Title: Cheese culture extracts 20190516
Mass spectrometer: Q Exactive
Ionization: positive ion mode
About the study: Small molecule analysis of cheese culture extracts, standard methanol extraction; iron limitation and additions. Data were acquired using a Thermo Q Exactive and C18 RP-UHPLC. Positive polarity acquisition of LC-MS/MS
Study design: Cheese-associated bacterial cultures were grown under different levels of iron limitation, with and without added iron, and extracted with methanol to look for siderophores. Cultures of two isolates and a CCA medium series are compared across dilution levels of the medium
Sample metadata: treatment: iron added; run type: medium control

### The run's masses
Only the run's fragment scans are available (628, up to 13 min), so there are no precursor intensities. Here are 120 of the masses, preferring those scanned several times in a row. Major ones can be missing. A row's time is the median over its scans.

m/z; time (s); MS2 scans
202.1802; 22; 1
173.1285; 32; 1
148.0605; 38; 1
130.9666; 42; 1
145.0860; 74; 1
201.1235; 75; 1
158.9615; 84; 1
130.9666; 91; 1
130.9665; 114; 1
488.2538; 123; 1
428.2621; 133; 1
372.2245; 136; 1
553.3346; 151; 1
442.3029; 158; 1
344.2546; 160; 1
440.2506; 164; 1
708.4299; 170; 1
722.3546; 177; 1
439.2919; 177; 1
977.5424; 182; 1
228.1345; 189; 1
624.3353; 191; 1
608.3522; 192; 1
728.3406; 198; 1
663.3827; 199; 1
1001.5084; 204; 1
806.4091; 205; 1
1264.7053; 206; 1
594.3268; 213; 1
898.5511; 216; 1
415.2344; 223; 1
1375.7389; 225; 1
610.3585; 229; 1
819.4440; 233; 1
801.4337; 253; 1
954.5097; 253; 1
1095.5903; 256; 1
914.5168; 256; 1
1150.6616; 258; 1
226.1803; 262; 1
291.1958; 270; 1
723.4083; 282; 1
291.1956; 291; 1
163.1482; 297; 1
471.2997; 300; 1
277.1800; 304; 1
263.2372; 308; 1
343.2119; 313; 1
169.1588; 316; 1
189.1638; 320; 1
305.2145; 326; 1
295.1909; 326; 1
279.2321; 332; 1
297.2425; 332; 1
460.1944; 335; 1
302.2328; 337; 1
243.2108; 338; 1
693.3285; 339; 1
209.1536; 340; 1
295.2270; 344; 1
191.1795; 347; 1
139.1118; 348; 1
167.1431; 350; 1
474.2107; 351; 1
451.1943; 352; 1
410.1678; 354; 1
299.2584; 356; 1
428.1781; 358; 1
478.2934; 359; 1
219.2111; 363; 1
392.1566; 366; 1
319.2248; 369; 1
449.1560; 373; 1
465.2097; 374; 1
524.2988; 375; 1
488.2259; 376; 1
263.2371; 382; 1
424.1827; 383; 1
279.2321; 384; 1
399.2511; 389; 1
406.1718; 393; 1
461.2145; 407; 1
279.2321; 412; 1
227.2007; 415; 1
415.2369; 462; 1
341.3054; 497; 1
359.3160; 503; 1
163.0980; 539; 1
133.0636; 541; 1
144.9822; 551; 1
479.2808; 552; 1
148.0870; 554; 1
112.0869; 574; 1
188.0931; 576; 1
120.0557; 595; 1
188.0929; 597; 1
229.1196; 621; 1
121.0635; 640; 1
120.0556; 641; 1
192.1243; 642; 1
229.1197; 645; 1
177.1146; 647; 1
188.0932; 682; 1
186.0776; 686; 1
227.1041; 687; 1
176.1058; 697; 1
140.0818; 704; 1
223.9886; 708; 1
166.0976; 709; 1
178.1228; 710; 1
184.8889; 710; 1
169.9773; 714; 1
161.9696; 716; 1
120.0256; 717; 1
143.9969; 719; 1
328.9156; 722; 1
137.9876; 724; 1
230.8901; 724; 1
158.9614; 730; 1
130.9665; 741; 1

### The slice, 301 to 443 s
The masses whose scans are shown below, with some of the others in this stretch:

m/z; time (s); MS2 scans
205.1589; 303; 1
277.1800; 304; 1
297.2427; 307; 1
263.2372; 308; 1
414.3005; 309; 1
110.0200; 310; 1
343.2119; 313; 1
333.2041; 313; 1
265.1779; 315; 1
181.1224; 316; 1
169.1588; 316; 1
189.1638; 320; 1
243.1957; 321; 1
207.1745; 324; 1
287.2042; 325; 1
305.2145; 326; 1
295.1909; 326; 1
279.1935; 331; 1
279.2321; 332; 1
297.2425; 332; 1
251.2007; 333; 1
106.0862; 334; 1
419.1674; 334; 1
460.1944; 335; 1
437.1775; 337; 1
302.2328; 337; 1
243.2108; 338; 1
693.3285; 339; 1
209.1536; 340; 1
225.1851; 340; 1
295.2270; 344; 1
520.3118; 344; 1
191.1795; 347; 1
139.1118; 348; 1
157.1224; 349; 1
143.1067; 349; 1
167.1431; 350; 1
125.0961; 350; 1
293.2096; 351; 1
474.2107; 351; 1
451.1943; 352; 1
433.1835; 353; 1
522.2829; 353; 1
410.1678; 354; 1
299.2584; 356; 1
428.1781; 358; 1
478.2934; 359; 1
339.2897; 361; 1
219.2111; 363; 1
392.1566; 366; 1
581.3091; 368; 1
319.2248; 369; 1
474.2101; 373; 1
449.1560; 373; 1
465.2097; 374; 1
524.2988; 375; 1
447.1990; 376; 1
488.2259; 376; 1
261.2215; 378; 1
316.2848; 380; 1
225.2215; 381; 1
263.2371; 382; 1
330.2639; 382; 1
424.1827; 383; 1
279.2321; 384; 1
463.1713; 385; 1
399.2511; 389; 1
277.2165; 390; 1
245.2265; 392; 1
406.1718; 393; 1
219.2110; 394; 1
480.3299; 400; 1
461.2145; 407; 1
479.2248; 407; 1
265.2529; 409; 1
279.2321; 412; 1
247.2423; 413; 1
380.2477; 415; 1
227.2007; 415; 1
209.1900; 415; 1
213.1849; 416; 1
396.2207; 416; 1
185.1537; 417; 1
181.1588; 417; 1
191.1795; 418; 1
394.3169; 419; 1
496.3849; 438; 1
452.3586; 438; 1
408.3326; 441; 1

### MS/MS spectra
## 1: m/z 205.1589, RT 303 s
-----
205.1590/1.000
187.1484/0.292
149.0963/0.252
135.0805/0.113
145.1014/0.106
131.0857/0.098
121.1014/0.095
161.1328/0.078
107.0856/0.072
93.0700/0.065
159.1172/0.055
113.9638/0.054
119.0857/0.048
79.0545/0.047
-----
Ion formula C14H21O+; adduct and structure open. Estimated probability 1.00.
Peak assignments:
  205.1590 precursor
  187.1484 C14H19+ (H2O lost)
  161.1328 C12H17+ (C2H4O lost)
  159.1172 C12H15+ (C2H6O lost)
  149.0963 C10H13O+ (C4H8 lost)
  145.1014 C11H13+ (C3H8O lost)
  135.0805 C9H11O+ (C5H10 lost)
  131.0857 C10H11+ (C4H10O lost)
  121.1014 C9H13+ (C5H8O lost)
  119.0857 C9H11+ (C5H10O lost)
  107.0856 C8H11+ (C6H10O lost)
  93.0700 C7H9+
  79.0545 C6H7+

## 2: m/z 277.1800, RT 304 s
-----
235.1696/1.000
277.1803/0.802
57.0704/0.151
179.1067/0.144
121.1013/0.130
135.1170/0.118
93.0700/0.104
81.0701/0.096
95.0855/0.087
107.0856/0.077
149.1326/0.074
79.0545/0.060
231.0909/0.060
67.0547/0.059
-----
Ion formula C17H25O3+; adduct and structure open. Estimated probability 1.00.
Peak assignments:
  277.1803 precursor
  235.1696 C15H23O2+ (C2H2O lost)
  179.1067 C11H15O2+ (C6H10O lost)
  149.1326 C11H17+
  135.1170 C10H15+
  121.1013 C9H13+
  107.0856 C8H11+
  95.0855 C7H11+
  93.0700 C7H9+
  81.0701 C6H9+
  79.0545 C6H7+
  67.0547 C5H7+
  57.0704 C4H9+

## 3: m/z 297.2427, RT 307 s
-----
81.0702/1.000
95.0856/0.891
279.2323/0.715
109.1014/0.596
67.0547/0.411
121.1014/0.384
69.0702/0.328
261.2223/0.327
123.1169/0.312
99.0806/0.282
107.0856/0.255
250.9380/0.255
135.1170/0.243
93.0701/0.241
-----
Ion formula C18H33O3+; adduct and structure open. Estimated probability 1.00.
Peak assignments:
  279.2323 C18H31O2+ (H2O lost)
  261.2223 C18H29O+ (2 H2O lost)
  135.1170 C10H15+
  123.1169 C9H15+
  121.1014 C9H13+
  109.1014 C8H13+
  107.0856 C8H11+
  99.0806 C6H11O+
  95.0856 C7H11+
  93.0701 C7H9+
  81.0702 C6H9+
  69.0702 C5H9+
  67.0547 C5H7+

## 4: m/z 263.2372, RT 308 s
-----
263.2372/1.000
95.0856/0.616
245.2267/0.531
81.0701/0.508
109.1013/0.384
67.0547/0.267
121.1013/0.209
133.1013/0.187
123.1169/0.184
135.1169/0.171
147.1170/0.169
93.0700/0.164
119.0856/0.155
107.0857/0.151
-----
Ion formula C18H31O+; adduct and structure open. Estimated probability 1.00.
Peak assignments:
  263.2372 precursor
  245.2267 C18H29+ (H2O lost)
  147.1170 C11H15+
  135.1169 C10H15+
  133.1013 C10H13+
  123.1169 C9H15+
  121.1013 C9H13+
  119.0856 C9H11+
  109.1013 C8H13+
  107.0857 C8H11+
  95.0856 C7H11+
  93.0700 C7H9+
  81.0701 C6H9+
  67.0547 C5H7+

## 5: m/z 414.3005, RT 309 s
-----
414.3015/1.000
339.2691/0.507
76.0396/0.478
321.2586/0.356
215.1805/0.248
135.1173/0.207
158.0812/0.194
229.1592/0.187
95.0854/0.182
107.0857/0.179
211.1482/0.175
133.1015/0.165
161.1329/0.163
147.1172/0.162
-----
Level 2: Glycoursodeoxycholic acid | C26H43NO5 | [M+H-2H2O]+ | C12(C)CCC(O)CC1CC(O)C1C2CCC2(C)C(C(C)CCC(=O)NCC(=O)O)CCC12 Alternative with the same formula: glycodeoxycholic acid (CC(CCC(=O)NCC(=O)O)C1CCC2C3CCC4CC(O)CCC4(C)C3CC(O)C12C).
Peak assignments:
  414.3015 precursor
  339.2691 C24H35O+ (C2H5NO2 lost)
  321.2586 C24H33+ (C2H7NO3 lost)
  229.1592 C16H21O+
  215.1805 C16H23+
  211.1482 C16H19+
  161.1329 C12H17+
  158.0812 C7H12NO3+
  147.1172 C11H15+
  135.1173 C10H15+
  133.1015 C10H13+
  107.0857 C8H11+
  95.0854 C7H11+
  76.0396 C2H6NO2+

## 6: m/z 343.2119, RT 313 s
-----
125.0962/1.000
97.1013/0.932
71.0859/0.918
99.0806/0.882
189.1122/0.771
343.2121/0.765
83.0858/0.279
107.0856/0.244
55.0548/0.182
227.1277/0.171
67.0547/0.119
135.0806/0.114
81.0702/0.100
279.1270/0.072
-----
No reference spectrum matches. Candidate ion formulas, none certain: C18H31O6+ 0.88. Under C18H31O6+: fragment formulas: 227.1277 C12H19O4+, 189.1122 C9H17O4+, 135.0806 C9H11O+, 125.0962 C8H13O+, 107.0856 C8H11+, 99.0806 C6H11O+, 97.1013 C7H13+, 83.0858 C6H11+, 81.0702 C6H9+, 71.0859 C5H11+, 67.0547 C5H7+, 55.0548 C4H7+.

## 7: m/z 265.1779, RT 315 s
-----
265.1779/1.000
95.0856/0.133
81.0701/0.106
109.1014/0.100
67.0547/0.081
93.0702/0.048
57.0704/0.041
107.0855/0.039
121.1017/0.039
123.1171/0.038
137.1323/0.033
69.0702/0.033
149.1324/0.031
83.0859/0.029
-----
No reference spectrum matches. Formula: undetermined. By mass alone: 149.1324 C11H17+, 137.1323 C10H17+, 123.1171 C9H15+, 109.1014 C8H13+, 107.0855 C8H11+, 95.0856 C7H11+, 83.0859 C6H11+, 81.0701 C6H9+, 69.0702 C5H9+, 67.0547 C5H7+, 57.0704 C4H9+.

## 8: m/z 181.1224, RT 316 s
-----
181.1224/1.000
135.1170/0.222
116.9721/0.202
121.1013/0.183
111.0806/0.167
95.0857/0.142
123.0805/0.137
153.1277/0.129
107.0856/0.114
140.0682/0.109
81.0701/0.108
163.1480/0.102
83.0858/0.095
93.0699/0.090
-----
C11H17O2+; most likely C11H16O2 as [M+H]+. No structure assigned. Estimated probability 0.82.
Peak assignments:
  181.1224 precursor
  153.1277 C10H17O+ (CO lost)
  135.1170 C10H15+ (CH2O2 lost)
  123.0805 C8H11O+ (C3H6O lost)
  121.1013 C9H13+ (C2H4O2 lost)
  111.0806 C7H11O+ (C4H6O lost)
  107.0856 C8H11+ (C3H6O2 lost)
  95.0857 C7H11+ (C4H6O2 lost)
  93.0699 C7H9+ (C4H8O2 lost)
  83.0858 C6H11+ (C5H6O2 lost)
  81.0701 C6H9+

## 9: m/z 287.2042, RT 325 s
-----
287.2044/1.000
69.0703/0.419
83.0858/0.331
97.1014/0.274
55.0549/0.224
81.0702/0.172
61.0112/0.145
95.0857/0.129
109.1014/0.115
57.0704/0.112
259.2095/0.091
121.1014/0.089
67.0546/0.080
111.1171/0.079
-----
Best ion formula, uncertain: C16H31O2S+. Another ion of the same compound would help confirm this. Estimated probability 0.60.
Peak assignments:
  287.2044 precursor
  259.2095 C15H31OS+ (CO lost)
  121.1014 C9H13+
  111.1171 C8H15+
  109.1014 C8H13+
  97.1014 C7H13+
  95.0857 C7H11+
  83.0858 C6H11+
  81.0702 C6H9+
  69.0703 C5H9+
  67.0546 C5H7+
  61.0112 C2H5S+
  57.0704 C4H9+
  55.0549 C4H7+

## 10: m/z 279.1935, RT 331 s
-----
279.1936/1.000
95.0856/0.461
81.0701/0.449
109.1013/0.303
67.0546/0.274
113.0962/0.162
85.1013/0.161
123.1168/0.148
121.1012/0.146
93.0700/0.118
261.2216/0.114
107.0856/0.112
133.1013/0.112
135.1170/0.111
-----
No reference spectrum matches. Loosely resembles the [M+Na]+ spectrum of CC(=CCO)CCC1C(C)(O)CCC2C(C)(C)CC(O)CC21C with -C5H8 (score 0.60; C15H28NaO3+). Formula: undetermined. By mass alone: 123.1168 C9H15+, 121.1012 C9H13+, 113.0962 C7H13O+, 109.1013 C8H13+, 95.0856 C7H11+, 85.1013 C6H13+, 81.0701 C6H9+, 67.0546 C5H7+.

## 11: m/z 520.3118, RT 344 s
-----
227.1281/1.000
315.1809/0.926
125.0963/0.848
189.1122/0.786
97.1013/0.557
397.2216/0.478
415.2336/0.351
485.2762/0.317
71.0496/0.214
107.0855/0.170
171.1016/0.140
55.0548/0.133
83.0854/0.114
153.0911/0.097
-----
Best ion formula, uncertain: C25H46NO10+.
Peak assignments:
  485.2762 C25H41O9+ (H2O + NH3 lost)
  415.2336 C21H35O8+
  315.1809 C16H27O6+
  227.1281 C12H19O4+
  189.1122 C9H17O4+
  171.1016 C9H15O3+
  153.0911 C9H13O2+
  125.0963 C8H13O+
  107.0855 C8H11+
  97.1013 C7H13+
  83.0854 C6H11+
  71.0496 C4H7O+
  55.0548 C4H7+

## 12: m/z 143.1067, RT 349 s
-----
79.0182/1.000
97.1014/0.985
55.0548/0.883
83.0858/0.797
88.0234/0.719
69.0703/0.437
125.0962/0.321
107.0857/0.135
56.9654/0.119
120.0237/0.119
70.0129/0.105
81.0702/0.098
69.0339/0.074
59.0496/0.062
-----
C8H15O2+; most likely C8H14O2 as [M+H]+. No structure assigned. Estimated probability 0.83.
Peak assignments:
  125.0962 C8H13O+ (H2O lost)
  107.0857 C8H11+ (2 H2O lost)
  97.1014 C7H13+ (CH2O2 lost)
  83.0858 C6H11+ (C2H4O2 lost)
  81.0702 C6H9+ (C2H6O2 lost)
  69.0703 C5H9+ (C3H6O2 lost)
  69.0339 C4H5O+ (C4H10O lost)
  59.0496 C3H7O+ (C5H8O lost)
  55.0548 C4H7+ (C4H8O2 lost)

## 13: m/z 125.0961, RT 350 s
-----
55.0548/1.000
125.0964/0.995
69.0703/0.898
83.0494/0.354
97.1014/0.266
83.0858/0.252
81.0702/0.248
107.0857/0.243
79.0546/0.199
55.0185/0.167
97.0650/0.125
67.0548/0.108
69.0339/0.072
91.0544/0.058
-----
Appears at about the same time as scan 12, and the two masses fit one molecule, C8H14O2, as [M+H]+ there and [M+H-H2O]+ here. So this ion is probably C8H13O+.
Peak assignments:
  125.0964 precursor
  107.0857 C8H11+ (H2O lost)
  97.1014 C7H13+ (CO lost)
  97.0650 C6H9O+ (C2H4 lost)
  91.0544 C7H7+
  83.0858 C6H11+ (C2H2O lost)
  83.0494 C5H7O+ (C3H6 lost)
  81.0702 C6H9+ (C2H4O lost)
  79.0546 C6H7+ (C2H6O lost)
  69.0703 C5H9+ (C3H4O lost)
  69.0339 C4H5O+ (C4H8 lost)
  67.0548 C5H7+ (C3H6O lost)
  55.0548 C4H7+ (C4H6O lost)
  55.0185 C3H3O+ (C5H10 lost)

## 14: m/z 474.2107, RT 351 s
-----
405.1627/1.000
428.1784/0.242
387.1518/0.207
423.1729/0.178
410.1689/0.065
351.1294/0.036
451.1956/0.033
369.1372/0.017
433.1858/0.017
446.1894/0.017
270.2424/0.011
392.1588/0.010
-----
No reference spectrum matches. Candidate ion formulas, none certain: C18H37NO11P+ 0.11.

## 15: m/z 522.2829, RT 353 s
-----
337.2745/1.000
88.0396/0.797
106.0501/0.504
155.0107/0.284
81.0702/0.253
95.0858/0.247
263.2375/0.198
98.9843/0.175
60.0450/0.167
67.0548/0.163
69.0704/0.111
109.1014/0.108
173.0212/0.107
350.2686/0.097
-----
Tentatively the lipid LPS 18:2 (C24H44NO9P, [M+H]+). Estimated probability 0.66.
Peak assignments:
  350.2686 C21H36NO3+
  337.2745 C21H37O3+
  263.2375 C18H31O+
  173.0212 C3H10O6P+
  155.0107 C3H8O5P+
  109.1014 C8H13+
  106.0501 C3H8NO3+
  98.9843 H4O4P+
  95.0858 C7H11+
  88.0396 C3H6NO2+
  81.0702 C6H9+
  69.0704 C5H9+
  67.0548 C5H7+
  60.0450 C2H6NO+

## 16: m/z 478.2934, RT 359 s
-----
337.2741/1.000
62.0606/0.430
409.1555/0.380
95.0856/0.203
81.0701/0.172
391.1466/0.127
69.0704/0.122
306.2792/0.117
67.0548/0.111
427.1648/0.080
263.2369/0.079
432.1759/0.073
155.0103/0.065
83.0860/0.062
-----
Lipid: LPE 18:2 (C23H44NO7P, [M+H]+).
Peak assignments:
  337.2741 C21H37O3+
  306.2792 C20H36NO+
  263.2369 C18H31O+
  155.0103 C3H8O5P+
  95.0856 C7H11+
  83.0860 C6H11+
  81.0701 C6H9+
  69.0704 C5H9+
  67.0548 C5H7+
  62.0606 C2H8NO+

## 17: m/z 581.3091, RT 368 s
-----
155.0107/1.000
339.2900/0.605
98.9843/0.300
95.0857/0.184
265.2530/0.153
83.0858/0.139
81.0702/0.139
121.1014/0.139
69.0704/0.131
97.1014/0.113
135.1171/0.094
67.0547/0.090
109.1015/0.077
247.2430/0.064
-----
Tentatively the lipid LPI 18:1 (C27H51O12P, [M+H-H2O]+). Estimated probability 0.54.
Peak assignments:
  339.2900 C21H39O3+
  265.2530 C18H33O+
  247.2430 C18H31+
  155.0107 C3H8O5P+
  135.1171 C10H15+
  121.1014 C9H13+
  109.1015 C8H13+
  98.9843 H4O4P+
  97.1014 C7H13+
  95.0857 C7H11+
  83.0858 C6H11+
  81.0702 C6H9+
  69.0704 C5H9+
  67.0547 C5H7+

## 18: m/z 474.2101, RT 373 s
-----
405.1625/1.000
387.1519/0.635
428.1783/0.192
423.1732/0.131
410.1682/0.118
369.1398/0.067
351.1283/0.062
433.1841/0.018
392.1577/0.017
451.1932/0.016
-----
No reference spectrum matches. Candidate ion formulas, none certain: C18H37NO11P+ 0.17.

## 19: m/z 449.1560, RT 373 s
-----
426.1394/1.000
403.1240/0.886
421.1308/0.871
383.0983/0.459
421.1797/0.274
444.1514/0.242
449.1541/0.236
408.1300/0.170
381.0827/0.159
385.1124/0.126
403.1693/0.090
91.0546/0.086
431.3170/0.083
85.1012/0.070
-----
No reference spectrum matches. Formula: undetermined. By mass alone: 91.0546 C7H7+, 85.1012 C6H13+.

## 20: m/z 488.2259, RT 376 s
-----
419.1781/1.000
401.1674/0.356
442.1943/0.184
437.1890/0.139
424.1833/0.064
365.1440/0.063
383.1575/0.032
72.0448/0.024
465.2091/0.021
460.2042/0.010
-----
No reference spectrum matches. Candidate ion formulas, none certain: C19H39NO11P+ 0.12.

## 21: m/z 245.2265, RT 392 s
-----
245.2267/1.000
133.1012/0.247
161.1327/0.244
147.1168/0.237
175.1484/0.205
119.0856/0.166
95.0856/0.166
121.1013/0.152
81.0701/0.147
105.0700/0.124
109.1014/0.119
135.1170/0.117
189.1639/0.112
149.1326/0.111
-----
Ion formula C18H29+; adduct and structure open. Estimated probability 1.00.
Peak assignments:
  245.2267 precursor
  189.1639 C14H21+ (C4H8 lost)
  175.1484 C13H19+ (C5H10 lost)
  161.1327 C12H17+ (C6H12 lost)
  149.1326 C11H17+ (C7H12 lost)
  147.1168 C11H15+ (C7H14 lost)
  135.1170 C10H15+
  133.1012 C10H13+
  121.1013 C9H13+
  119.0856 C9H11+
  109.1014 C8H13+
  105.0700 C8H9+
  95.0856 C7H11+
  81.0701 C6H9+

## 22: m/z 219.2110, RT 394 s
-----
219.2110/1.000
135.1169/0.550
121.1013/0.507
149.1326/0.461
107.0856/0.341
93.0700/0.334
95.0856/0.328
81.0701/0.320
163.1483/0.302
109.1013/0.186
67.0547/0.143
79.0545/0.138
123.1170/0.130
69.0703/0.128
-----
Ion formula C16H27+; adduct and structure open. Estimated probability 1.00.
Peak assignments:
  219.2110 precursor
  163.1483 C12H19+ (C4H8 lost)
  149.1326 C11H17+ (C5H10 lost)
  135.1169 C10H15+ (C6H12 lost)
  123.1170 C9H15+ (C7H12 lost)
  121.1013 C9H13+ (C7H14 lost)
  109.1013 C8H13+
  107.0856 C8H11+
  95.0856 C7H11+
  93.0700 C7H9+
  81.0701 C6H9+
  79.0545 C6H7+
  69.0703 C5H9+
  67.0547 C5H7+

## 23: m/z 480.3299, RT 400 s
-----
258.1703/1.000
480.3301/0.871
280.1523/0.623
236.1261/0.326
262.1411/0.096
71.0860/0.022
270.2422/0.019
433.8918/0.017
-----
Best ion formula, uncertain: C25H47NNaO6+. Another ion of the same compound would help confirm this. Estimated probability 0.54.
Peak assignments:
  480.3301 precursor
  280.1523 C13H23NNaO4+
  262.1411 C13H21NNaO3+
  258.1703 C13H24NO4+
  236.1261 C11H19NNaO3+

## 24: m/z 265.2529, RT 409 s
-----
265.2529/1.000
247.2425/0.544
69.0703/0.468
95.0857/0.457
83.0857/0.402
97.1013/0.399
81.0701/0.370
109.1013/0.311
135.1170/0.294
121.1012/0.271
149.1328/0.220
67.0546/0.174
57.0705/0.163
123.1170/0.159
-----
[M+H-H2O]+ of FA 18:1, C18H34O2; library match, given at the level the spectrum supports.
Peak assignments:
  265.2529 precursor
  247.2425 C18H31+ (H2O lost)
  149.1328 C11H17+
  135.1170 C10H15+
  123.1170 C9H15+
  121.1012 C9H13+
  109.1013 C8H13+
  97.1013 C7H13+
  95.0857 C7H11+
  83.0857 C6H11+
  81.0701 C6H9+
  69.0703 C5H9+
  67.0546 C5H7+
  57.0705 C4H9+

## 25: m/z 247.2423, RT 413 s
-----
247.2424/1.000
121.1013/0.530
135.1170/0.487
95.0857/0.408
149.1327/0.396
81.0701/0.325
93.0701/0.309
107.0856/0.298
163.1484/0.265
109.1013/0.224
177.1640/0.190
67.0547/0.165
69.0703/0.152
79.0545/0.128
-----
Elutes with scan 24, and together they fit one molecule, C18H34O2, as [M+H-H2O]+ there and [M+H-2H2O]+ here. That would make the ion C18H31+.
Peak assignments:
  247.2424 precursor
  177.1640 C13H21+ (C5H10 lost)
  163.1484 C12H19+ (C6H12 lost)
  149.1327 C11H17+ (C7H14 lost)
  135.1170 C10H15+
  121.1013 C9H13+
  109.1013 C8H13+
  107.0856 C8H11+
  95.0857 C7H11+
  93.0701 C7H9+
  81.0701 C6H9+
  79.0545 C6H7+
  69.0703 C5H9+
  67.0547 C5H7+

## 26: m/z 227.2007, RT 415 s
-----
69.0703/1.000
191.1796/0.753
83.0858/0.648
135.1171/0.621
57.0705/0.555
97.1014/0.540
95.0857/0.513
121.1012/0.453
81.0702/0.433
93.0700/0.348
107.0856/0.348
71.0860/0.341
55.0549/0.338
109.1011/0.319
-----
Ion formula C14H27O2+; adduct and structure open. Estimated probability 1.00.
Peak assignments:
  191.1796 C14H23+ (2 H2O lost)
  121.1012 C9H13+
  109.1011 C8H13+
  107.0856 C8H11+
  97.1014 C7H13+
  95.0857 C7H11+
  93.0700 C7H9+
  83.0858 C6H11+
  81.0702 C6H9+
  71.0860 C5H11+
  69.0703 C5H9+
  57.0705 C4H9+
  55.0549 C4H7+

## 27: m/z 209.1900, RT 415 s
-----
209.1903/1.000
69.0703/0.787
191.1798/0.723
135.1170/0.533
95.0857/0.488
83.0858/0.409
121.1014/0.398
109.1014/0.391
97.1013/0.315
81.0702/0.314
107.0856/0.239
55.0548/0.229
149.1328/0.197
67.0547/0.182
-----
Ion formula C14H25O+; adduct and structure open. Estimated probability 1.00. Likely class: Fatty Acyls.
Peak assignments:
  209.1903 precursor
  191.1798 C14H23+ (H2O lost)
  149.1328 C11H17+ (C3H8O lost)
  135.1170 C10H15+ (C4H10O lost)
  121.1014 C9H13+ (C5H12O lost)
  109.1014 C8H13+
  107.0856 C8H11+
  97.1013 C7H13+
  95.0857 C7H11+
  83.0858 C6H11+
  81.0702 C6H9+
  69.0703 C5H9+
  67.0547 C5H7+
  55.0548 C4H7+

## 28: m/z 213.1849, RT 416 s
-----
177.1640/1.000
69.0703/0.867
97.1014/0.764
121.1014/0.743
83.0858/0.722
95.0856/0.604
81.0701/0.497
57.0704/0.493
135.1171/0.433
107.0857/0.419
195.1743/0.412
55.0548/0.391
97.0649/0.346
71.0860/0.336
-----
Ion formula C13H25O2+; adduct and structure open. Estimated probability 1.00.
Structure candidates, most likely first:
  13-Hydroxytridecanoic acid, O=C(O)CCCCCCCCCCCCO as [M+H-H2O]+: 0.04
  delta-Tridecalactone, CCCCCCCCC1CCCC(=O)O1 as [M+H]+: 0.04
  8-hydroxytridecanoic acid, CCCCCC(O)CCCCCCC(=O)O as [M+H-H2O]+: 0.03
  other: 0.89
Peak assignments:
  195.1743 C13H23O+ (H2O lost)
  177.1640 C13H21+ (2 H2O lost)
  135.1171 C10H15+
  107.0857 C8H11+
  97.1014 C7H13+
  97.0649 C6H9O+
  95.0856 C7H11+
  83.0858 C6H11+
  81.0701 C6H9+
  71.0860 C5H11+
  69.0703 C5H9+
  57.0704 C4H9+
  55.0548 C4H7+

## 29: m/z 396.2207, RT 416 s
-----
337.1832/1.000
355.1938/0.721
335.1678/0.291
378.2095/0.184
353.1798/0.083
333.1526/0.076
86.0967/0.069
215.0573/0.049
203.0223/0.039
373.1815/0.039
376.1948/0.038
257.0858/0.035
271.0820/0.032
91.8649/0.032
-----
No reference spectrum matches. Candidate ion formulas, none certain: C21H34NO4S+ 0.88. Under C21H34NO4S+: assigned ions: 378.2095 C21H32NO3S+, 355.1938 C19H31O4S+, 337.1832 C19H29O3S+, 335.1678 C19H27O3S+, 333.1526 C19H25O3S+, 86.0967 C5H12N+. Neutral losses: H2O to 378.2095.

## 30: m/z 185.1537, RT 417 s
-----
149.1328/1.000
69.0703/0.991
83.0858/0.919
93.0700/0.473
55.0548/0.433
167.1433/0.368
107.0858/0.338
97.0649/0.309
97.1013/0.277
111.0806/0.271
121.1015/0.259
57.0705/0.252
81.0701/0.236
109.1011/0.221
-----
Likely delta-Undecalactone, CCCCCCC1CCCC(=O)O1 or a close isomer (C11H20O2, [M+H]+). Estimated probability 0.80.
Structure candidates, most likely first:
  delta-Undecalactone, CCCCCCC1CCCC(=O)O1 as [M+H]+: 0.16
  11-hydroxyundecanoic acid, O=C(O)CCCCCCCCCCO as [M+H-H2O]+: 0.06
  CCCCCCC1(C)CCC(=O)O1 as [M+H]+: 0.04
  other: 0.74
Peak assignments:
  167.1433 C11H19O+ (H2O lost)
  149.1328 C11H17+ (2 H2O lost)
  121.1015 C9H13+
  111.0806 C7H11O+ (C4H10O lost)
  109.1011 C8H13+ (C3H8O2 lost)
  107.0858 C8H11+
  97.1013 C7H13+ (C4H8O2 lost)
  97.0649 C6H9O+ (C5H12O lost)
  93.0700 C7H9+
  83.0858 C6H11+
  81.0701 C6H9+
  69.0703 C5H9+
  57.0705 C4H9+
  55.0548 C4H7+

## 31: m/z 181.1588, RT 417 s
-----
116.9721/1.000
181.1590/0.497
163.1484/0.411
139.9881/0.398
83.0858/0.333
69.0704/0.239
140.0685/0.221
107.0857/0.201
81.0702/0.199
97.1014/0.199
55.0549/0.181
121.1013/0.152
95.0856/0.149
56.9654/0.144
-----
Ion formula C12H21O+; adduct and structure open. Estimated probability 1.00.
Peak assignments:
  181.1590 precursor
  163.1484 C12H19+ (H2O lost)
  121.1013 C9H13+ (C3H8O lost)
  107.0857 C8H11+ (C4H10O lost)
  97.1014 C7H13+ (C5H8O lost)
  95.0856 C7H11+ (C5H10O lost)
  83.0858 C6H11+ (C6H10O lost)
  81.0702 C6H9+
  69.0704 C5H9+
  55.0549 C4H7+

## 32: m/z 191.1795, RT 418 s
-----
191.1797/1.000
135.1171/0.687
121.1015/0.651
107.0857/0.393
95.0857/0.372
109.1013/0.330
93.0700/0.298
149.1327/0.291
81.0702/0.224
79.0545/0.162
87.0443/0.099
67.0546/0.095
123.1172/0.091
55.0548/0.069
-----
Ion formula C14H23+; adduct and structure open. Estimated probability 1.00.
Peak assignments:
  191.1797 precursor
  149.1327 C11H17+ (C3H6 lost)
  135.1171 C10H15+ (C4H8 lost)
  123.1172 C9H15+ (C5H8 lost)
  121.1015 C9H13+ (C5H10 lost)
  109.1013 C8H13+ (C6H10 lost)
  107.0857 C8H11+ (C6H12 lost)
  95.0857 C7H11+ (C7H12 lost)
  93.0700 C7H9+ (C7H14 lost)
  81.0702 C6H9+
  79.0545 C6H7+
  67.0546 C5H7+
  55.0548 C4H7+

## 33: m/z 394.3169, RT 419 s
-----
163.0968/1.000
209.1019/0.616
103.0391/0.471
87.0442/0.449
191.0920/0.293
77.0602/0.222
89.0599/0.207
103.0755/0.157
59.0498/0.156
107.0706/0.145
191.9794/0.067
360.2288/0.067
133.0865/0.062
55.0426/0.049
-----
C20H44NO6+; most likely C20H40O6 as [M+NH4]+. No structure assigned. Estimated probability 0.96.
Structure candidates for C20H40O6 [M+NH4]+, most likely first:
  CCCCCCCCCCCCOC(=O)COCCOCCOCCO (in silico): 0.10
  2-[2-[2-(2-dodecoxyethoxy)ethoxy]ethoxy]acetic acid, CCCCCCCCCCCCOCCOCCOCCOCC(=O)O: 0.04
  other: 0.86
Peak assignments:
  209.1019 C8H17O6+
  191.0920 C8H15O5+
  163.0968 C7H15O4+
  133.0865 C6H13O3+
  107.0706 C4H11O3+
  103.0755 C5H11O2+
  103.0391 C4H7O3+
  89.0599 C4H9O2+
  87.0442 C4H7O2+
  77.0602 C3H9O2+
  59.0498 C3H7O+

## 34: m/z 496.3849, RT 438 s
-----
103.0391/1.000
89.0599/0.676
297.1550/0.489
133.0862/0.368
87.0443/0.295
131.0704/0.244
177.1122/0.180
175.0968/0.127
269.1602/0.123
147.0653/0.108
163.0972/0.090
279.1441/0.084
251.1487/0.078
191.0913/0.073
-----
C25H54NO8+; most likely C25H50O8 as [M+NH4]+. No structure assigned. Estimated probability 0.92. Likely class: Carboxylic acids and derivatives.
Peak assignments:
  297.1550 C12H25O8+
  269.1602 C11H25O7+
  251.1487 C11H23O6+
  191.0913 C8H15O5+
  177.1122 C8H17O4+
  175.0968 C8H15O4+
  163.0972 C7H15O4+
  147.0653 C6H11O4+
  133.0862 C6H13O3+
  131.0704 C6H11O3+
  103.0391 C4H7O3+
  89.0599 C4H9O2+
  87.0443 C4H7O2+

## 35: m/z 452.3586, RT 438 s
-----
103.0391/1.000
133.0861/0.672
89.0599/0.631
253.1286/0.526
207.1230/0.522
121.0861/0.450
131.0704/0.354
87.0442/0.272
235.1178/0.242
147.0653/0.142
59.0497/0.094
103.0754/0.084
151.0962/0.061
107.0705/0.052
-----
C23H50NO7+; most likely C23H46O7 as [M+NH4]+. No structure assigned. Estimated probability 0.94.
Peak assignments:
  253.1286 C10H21O7+
  235.1178 C10H19O6+
  207.1230 C9H19O5+
  151.0962 C6H15O4+
  147.0653 C6H11O4+
  133.0861 C6H13O3+
  131.0704 C6H11O3+
  121.0861 C5H13O3+
  107.0705 C4H11O3+
  103.0754 C5H11O2+
  103.0391 C4H7O3+
  89.0599 C4H9O2+
  87.0442 C4H7O2+
  59.0497 C3H7O+

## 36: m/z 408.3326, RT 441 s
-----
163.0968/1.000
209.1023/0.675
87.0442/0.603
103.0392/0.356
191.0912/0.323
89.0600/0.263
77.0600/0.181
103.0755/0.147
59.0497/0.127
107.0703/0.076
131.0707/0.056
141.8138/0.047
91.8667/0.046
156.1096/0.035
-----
C21H46NO6+; most likely C21H42O6 as [M+NH4]+. No structure assigned. Estimated probability 0.93.
Peak assignments:
  209.1023 C8H17O6+
  191.0912 C8H15O5+
  163.0968 C7H15O4+
  131.0707 C6H11O3+
  107.0703 C4H11O3+
  103.0755 C5H11O2+
  103.0392 C4H7O3+
  87.0442 C4H7O2+
  77.0600 C3H9O2+
  59.0497 C3H7O+

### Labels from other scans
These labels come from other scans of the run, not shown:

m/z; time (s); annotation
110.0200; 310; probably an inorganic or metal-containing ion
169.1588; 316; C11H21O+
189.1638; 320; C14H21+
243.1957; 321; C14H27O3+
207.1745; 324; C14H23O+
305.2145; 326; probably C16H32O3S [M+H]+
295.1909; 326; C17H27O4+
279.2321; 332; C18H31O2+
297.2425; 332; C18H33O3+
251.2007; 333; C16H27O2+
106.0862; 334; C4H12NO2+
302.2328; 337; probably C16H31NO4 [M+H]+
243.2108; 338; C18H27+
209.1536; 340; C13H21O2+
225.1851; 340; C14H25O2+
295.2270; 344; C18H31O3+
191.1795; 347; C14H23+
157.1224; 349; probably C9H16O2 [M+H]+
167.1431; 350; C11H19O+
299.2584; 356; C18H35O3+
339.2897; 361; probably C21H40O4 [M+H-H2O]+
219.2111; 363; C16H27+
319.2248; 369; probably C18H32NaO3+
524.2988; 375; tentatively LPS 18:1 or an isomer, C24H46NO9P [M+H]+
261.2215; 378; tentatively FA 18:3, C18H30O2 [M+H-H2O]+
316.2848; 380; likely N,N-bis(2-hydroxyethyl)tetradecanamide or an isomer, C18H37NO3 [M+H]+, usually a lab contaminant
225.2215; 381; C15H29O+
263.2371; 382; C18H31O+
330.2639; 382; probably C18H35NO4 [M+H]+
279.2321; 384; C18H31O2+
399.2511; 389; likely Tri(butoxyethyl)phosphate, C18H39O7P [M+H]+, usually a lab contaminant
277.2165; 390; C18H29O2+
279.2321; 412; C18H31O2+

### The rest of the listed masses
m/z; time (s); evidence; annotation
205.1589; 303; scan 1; C14H21O+
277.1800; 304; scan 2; C17H25O3+
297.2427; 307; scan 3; C18H33O3+
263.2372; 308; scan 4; C18H31O+
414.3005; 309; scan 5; putatively Glycoursodeoxycholic acid or an isomer, C26H43NO5 [M+H-2H2O]+
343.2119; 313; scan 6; unassigned
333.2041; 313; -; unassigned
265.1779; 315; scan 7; unassigned
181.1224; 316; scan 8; probably C11H16O2 [M+H]+
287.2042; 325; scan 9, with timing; probably [M+H-H2O]+ of the molecule that gives 305.2145 (C16H32O3S)
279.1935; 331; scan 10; unassigned
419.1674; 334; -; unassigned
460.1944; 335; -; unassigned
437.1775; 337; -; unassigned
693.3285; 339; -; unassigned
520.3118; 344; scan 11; tentatively C25H46NO10+
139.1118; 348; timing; probably [M+H-H2O]+ of the molecule that gives 157.1224 (C9H16O2)
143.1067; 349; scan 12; probably C8H14O2 [M+H]+
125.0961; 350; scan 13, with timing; probably [M+H-H2O]+ of the molecule that gives 143.1067 (C8H14O2)
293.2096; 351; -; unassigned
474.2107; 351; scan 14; unassigned
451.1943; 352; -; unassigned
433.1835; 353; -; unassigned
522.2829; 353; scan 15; tentatively LPS 18:2, C24H44NO9P [M+H]+
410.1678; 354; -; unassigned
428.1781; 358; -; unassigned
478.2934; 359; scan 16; LPE 18:2, C23H44NO7P [M+H]+
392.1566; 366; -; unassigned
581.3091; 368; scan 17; tentatively LPI 18:1, C27H51O12P [M+H-H2O]+
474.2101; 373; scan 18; unassigned
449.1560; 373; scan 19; unassigned
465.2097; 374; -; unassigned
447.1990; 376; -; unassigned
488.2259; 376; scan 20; unassigned
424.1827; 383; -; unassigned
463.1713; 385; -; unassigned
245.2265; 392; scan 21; C18H29+
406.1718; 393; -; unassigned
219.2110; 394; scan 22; C16H27+
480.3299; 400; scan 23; tentatively C25H47NNaO6+
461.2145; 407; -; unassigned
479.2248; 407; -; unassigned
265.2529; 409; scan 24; putatively FA 18:1, C18H34O2 [M+H-H2O]+
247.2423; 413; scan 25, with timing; probably [M+H-2H2O]+ of the molecule that gives 265.2529 (putatively FA 18:1)
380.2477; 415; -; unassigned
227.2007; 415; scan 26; C14H27O2+
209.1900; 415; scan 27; C14H25O+
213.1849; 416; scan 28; C13H25O2+
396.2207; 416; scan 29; unassigned
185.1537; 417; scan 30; likely delta-Undecalactone or an isomer, C11H20O2 [M+H]+
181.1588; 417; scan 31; C12H21O+
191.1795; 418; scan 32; C14H23+
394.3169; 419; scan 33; probably C20H40O6 [M+NH4]+
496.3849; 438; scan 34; probably C25H50O8 [M+NH4]+
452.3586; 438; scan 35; probably C23H46O7 [M+NH4]+
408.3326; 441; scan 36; probably C21H42O6 [M+NH4]+

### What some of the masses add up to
- At 326 s, 2 masses probably come from one molecule, C16H32O3S: 305.2145 [M+H]+ and 287.2042 [M+H-H2O]+.
- At 349 s, 2 masses probably come from one molecule, C9H16O2: 157.1224 [M+H]+ and 139.1118 [M+H-H2O]+.
- At 349 s, 2 masses probably come from one molecule, C8H14O2: 143.1067 [M+H]+ and 125.0961 [M+H-H2O]+.
- At 409 s, 2 masses probably come from one molecule, putatively FA 18:1 (C18H34O2): 265.2529 [M+H-H2O]+ and 247.2423 [M+H-2H2O]+.